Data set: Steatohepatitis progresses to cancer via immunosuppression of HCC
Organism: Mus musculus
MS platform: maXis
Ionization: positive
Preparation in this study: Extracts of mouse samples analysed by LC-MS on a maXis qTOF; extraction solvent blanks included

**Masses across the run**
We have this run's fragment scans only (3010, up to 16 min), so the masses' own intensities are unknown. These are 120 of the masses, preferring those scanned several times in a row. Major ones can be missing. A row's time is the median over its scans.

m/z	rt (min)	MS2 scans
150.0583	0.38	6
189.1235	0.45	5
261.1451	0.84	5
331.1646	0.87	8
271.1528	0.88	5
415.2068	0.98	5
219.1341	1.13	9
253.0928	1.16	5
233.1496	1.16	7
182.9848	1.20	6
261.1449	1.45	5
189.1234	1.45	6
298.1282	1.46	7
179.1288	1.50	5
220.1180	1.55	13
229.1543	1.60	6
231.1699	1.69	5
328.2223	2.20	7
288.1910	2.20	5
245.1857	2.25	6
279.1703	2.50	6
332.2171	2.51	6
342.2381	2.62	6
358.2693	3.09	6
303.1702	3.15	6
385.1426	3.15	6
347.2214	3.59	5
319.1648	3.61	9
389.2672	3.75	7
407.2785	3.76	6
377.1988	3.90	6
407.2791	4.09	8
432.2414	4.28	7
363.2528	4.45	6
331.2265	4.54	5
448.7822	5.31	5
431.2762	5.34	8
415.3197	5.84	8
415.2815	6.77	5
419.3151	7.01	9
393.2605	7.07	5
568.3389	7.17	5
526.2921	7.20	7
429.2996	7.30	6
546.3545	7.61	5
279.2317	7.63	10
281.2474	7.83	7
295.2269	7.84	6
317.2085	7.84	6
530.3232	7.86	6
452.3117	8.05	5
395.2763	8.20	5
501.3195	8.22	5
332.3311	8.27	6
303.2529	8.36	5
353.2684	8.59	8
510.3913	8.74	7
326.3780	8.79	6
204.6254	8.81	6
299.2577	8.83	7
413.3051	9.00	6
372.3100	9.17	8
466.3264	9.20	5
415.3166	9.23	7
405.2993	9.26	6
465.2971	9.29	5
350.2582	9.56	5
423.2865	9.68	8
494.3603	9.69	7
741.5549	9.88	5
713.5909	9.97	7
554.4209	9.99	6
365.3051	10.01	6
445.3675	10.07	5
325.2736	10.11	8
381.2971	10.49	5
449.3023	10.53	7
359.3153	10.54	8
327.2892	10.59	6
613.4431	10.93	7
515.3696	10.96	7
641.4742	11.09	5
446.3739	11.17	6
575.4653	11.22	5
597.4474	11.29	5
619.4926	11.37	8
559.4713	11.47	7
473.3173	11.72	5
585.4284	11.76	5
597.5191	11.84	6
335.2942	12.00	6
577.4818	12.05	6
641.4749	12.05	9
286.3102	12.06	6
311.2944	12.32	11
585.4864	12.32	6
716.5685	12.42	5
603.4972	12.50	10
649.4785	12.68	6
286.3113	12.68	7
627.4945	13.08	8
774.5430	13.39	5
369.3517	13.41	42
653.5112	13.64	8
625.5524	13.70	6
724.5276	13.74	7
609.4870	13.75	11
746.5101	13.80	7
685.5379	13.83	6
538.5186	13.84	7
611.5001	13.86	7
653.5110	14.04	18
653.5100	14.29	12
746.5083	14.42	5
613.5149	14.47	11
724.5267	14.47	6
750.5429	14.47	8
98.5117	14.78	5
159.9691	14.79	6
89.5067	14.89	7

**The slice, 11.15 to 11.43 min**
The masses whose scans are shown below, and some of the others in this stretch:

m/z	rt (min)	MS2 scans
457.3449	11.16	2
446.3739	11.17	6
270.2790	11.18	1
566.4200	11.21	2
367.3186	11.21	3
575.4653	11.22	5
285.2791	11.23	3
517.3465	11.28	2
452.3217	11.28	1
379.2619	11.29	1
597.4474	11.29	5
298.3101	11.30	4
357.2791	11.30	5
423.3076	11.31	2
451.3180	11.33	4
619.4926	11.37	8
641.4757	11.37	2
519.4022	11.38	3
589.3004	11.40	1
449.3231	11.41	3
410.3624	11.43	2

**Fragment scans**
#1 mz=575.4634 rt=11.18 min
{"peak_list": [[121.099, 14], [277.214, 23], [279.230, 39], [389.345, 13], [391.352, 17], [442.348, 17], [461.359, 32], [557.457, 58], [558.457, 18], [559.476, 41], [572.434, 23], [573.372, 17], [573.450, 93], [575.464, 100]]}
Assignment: Not annotated.

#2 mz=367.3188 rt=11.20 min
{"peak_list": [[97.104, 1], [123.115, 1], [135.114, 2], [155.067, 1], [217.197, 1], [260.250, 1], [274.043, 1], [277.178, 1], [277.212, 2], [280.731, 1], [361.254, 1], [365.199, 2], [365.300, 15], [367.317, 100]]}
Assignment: Tentative composition C21H44NaO3+. This scan alone may not settle the call.

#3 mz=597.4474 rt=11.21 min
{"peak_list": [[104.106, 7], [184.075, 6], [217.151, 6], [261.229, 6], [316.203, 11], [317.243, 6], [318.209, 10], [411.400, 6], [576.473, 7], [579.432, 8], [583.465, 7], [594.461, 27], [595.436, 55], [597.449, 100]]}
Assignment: Tentative composition C36H62NaO5+. This ion alone may not settle the call.

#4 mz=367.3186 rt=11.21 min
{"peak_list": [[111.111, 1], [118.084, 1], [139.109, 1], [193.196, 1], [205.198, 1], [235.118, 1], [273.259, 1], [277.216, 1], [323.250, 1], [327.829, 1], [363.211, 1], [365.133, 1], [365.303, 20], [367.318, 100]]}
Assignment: Tentative composition C21H44NaO3+. This scan alone may not settle the call.

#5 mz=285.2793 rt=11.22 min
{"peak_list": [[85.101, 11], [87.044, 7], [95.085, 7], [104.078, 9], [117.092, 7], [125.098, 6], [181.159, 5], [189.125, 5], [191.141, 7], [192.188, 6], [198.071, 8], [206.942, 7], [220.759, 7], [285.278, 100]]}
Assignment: Tentative composition C18H37O2+. This scan alone may not settle the call.

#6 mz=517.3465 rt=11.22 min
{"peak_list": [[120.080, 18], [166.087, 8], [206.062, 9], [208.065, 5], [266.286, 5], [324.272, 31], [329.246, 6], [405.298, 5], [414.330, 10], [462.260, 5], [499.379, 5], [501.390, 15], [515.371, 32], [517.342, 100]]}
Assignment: Low-mass fragments fit 120.080 C8H10N+. Commonly read as 120.080 (phenylalanine immonium), though other structures fit.

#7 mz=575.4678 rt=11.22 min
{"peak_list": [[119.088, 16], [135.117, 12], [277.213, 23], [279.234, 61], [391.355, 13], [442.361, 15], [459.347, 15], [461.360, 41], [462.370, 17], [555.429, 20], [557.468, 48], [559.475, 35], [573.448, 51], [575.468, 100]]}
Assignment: Tentative composition C36H63O5+. This scan alone may not settle the call.

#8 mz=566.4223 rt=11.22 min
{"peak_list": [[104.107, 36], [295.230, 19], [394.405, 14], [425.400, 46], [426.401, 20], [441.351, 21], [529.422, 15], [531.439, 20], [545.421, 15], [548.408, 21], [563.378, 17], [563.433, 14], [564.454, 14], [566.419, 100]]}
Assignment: Low-mass fragments fit 104.107 C5H14NO+. Commonly read as 104.107 (choline), though other structures fit.

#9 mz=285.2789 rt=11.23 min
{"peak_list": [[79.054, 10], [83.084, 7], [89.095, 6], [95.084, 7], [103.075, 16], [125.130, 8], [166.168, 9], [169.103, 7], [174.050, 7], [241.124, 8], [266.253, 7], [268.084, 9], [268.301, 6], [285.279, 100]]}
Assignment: Composition C18H37O2+; not identified further.

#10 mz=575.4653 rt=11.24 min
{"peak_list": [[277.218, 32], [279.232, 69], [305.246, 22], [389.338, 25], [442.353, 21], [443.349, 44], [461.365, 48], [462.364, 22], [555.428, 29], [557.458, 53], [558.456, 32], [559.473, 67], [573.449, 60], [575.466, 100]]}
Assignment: Tentative composition C36H63O5+. This scan alone may not settle the call.

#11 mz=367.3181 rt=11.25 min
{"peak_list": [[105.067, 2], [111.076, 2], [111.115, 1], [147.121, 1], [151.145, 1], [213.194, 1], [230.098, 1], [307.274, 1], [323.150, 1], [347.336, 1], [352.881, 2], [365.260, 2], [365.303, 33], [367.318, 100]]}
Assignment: Tentative composition C21H44NaO3+. This scan alone may not settle the call.

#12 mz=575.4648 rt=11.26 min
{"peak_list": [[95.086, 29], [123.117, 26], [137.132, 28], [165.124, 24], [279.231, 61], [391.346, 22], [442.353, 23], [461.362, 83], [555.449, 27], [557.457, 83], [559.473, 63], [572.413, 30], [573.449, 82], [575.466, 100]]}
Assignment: Tentative composition C36H63O5+. This scan alone may not settle the call.

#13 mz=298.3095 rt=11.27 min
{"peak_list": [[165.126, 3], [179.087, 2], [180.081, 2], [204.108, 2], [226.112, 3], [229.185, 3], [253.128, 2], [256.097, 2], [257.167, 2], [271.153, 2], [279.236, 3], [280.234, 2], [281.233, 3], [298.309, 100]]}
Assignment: Tentative composition C19H40NO+. This scan alone may not settle the call.

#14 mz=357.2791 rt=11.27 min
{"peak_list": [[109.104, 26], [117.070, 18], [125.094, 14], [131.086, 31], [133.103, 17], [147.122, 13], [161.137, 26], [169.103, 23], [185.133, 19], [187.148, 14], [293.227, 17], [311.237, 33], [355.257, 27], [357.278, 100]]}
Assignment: A weak lead: FA 22:6 ethyl ester, C24H36O2, [M+H]+.

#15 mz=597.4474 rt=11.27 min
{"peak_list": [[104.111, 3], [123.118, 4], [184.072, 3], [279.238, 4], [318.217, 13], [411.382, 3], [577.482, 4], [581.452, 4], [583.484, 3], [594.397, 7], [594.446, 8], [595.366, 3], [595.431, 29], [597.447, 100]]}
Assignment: Tentative composition C36H62NaO5+. This ion alone may not settle the call.

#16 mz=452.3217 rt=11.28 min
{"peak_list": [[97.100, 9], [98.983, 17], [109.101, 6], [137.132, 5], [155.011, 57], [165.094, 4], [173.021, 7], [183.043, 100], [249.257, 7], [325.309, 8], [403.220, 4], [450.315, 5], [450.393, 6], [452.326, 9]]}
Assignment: Low-mass fragments fit 109.101 C8H13+, 97.100 C7H13+.

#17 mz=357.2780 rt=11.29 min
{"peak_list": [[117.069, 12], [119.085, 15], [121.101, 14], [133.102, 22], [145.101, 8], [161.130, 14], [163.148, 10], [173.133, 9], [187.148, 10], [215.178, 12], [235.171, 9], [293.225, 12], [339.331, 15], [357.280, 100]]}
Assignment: Composition C24H37O2+; not identified further.

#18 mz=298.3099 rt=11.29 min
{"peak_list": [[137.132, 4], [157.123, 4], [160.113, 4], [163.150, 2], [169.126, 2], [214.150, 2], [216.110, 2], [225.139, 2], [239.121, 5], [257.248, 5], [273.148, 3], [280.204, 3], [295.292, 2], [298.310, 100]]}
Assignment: Tentative composition C19H40NO+.

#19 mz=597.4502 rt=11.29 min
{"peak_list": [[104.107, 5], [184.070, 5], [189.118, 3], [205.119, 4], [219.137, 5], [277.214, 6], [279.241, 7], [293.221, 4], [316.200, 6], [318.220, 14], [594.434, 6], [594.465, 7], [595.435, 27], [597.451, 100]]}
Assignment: Low-mass fragments fit 104.107 C5H14NO+. Commonly read as 104.107 (choline), though other structures fit.

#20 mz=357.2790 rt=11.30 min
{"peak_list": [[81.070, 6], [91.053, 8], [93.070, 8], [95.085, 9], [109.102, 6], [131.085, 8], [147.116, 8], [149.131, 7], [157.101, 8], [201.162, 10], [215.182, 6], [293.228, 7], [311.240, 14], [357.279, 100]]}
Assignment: Tentative composition C24H37O2+.

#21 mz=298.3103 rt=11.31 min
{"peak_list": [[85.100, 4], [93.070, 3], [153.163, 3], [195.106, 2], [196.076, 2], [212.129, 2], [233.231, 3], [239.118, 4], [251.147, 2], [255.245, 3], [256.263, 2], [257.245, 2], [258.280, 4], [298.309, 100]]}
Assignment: Tentative composition C19H40NO+.

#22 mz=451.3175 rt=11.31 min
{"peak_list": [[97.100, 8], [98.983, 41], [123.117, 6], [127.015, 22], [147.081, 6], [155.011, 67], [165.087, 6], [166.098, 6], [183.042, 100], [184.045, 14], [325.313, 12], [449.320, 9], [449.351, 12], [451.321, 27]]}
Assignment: A weak lead: LPA O-20:1, C23H47O6P, [M+H]+. This scan alone may not settle the call.
Peak assignments: 98.983: H4O4P+; 123.117: C9H15+; 127.015: C2H8O4P+; 155.011: C3H8O5P+; 183.042: C5H12O5P+; 451.321: C23H48O6P+ (precursor)

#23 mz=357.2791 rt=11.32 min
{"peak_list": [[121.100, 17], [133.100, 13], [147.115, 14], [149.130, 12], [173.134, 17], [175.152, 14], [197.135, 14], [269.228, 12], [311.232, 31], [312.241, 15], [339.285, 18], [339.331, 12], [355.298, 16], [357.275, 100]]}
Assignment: No annotation.

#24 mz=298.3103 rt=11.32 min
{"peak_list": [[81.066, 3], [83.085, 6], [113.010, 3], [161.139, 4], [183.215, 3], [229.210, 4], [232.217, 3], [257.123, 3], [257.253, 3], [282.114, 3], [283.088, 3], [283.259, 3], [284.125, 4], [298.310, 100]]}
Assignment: Composition C19H40NO+; not identified further.

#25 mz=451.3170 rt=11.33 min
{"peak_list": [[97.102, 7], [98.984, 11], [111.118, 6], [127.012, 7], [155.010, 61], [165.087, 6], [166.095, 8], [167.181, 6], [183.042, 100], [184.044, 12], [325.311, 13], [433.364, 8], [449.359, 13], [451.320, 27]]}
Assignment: A weak lead: LPA O-20:1, C23H47O6P, [M+H]+. This scan alone may not settle the call.
Peak assignments: 97.102: C7H13+; 98.984: H4O4P+; 111.118: C8H15+; 155.010: C3H8O5P+; 183.042: C5H12O5P+; 325.311: C21H41O2+; 451.320: C23H48O6P+ (precursor)

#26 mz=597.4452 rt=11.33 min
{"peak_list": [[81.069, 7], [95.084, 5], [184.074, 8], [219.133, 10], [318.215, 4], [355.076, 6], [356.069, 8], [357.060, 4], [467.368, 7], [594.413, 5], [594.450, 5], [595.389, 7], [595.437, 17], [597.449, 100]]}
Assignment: Low-mass fragments fit 81.069 C6H9+.

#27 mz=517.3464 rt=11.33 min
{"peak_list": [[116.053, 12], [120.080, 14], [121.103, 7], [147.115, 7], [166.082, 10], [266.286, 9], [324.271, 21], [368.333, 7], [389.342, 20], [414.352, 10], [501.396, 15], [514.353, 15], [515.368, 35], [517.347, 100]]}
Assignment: Low-mass fragments fit 120.080 C8H10N+. Commonly read as 120.080 (phenylalanine immonium), though other structures fit.

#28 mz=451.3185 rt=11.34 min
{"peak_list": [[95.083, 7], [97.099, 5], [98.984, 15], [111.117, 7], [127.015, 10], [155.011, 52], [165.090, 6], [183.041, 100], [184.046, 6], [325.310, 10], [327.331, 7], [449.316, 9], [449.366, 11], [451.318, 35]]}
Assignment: A weak lead: LPA O-20:1, C23H47O6P, [M+H]+. This scan alone may not settle the call.
Peak assignments: 98.984: H4O4P+; 111.117: C8H15+; 127.015: C2H8O4P+; 155.011: C3H8O5P+; 183.041: C5H12O5P+; 325.310: C21H41O2+; 451.318: C23H48O6P+ (precursor)

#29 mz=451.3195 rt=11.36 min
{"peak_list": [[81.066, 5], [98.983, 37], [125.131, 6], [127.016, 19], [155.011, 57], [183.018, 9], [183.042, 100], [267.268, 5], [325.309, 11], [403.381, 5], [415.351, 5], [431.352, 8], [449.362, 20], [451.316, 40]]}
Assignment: A weak lead: LPA O-20:1, C23H47O6P, [M+H]+. This scan alone may not settle the call.
Peak assignments: 98.983: H4O4P+; 127.016: C2H8O4P+; 155.011: C3H8O5P+; 183.042: C5H12O5P+; 267.268: C18H35O+; 325.309: C21H41O2+; 451.316: C23H48O6P+ (precursor)

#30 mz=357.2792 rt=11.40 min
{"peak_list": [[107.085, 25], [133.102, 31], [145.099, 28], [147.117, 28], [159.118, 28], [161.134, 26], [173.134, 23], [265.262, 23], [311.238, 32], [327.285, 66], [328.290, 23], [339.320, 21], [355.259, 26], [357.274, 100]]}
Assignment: Losses from the precursor: C2H6O to 311.238. Low-mass fragments fit 147.117 C11H15+, 133.102 C10H13+, 107.085 C8H11+.

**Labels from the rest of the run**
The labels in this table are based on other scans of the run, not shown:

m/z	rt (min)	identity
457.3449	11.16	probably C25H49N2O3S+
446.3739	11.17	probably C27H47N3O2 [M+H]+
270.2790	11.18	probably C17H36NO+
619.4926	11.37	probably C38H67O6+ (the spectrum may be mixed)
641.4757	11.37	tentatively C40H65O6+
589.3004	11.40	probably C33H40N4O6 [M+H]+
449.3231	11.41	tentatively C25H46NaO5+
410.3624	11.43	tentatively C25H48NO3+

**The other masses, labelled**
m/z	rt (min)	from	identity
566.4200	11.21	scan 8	unknown
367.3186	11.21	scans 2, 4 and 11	tentatively C21H44NaO3+
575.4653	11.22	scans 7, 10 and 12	tentatively C36H63O5+
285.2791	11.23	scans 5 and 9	tentatively C18H37O2+
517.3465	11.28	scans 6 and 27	unknown
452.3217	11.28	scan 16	unknown
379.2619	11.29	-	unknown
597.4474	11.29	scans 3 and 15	tentatively C36H62NaO5+
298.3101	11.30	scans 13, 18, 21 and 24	tentatively C19H40NO+
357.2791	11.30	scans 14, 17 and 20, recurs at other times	tentatively FA 22:6 ethyl ester, C24H36O2 [M+H]+ (perhaps background, or a peak's tail)
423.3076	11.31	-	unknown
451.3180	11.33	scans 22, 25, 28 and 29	tentatively LPA O-20:1, C23H47O6P [M+H]+
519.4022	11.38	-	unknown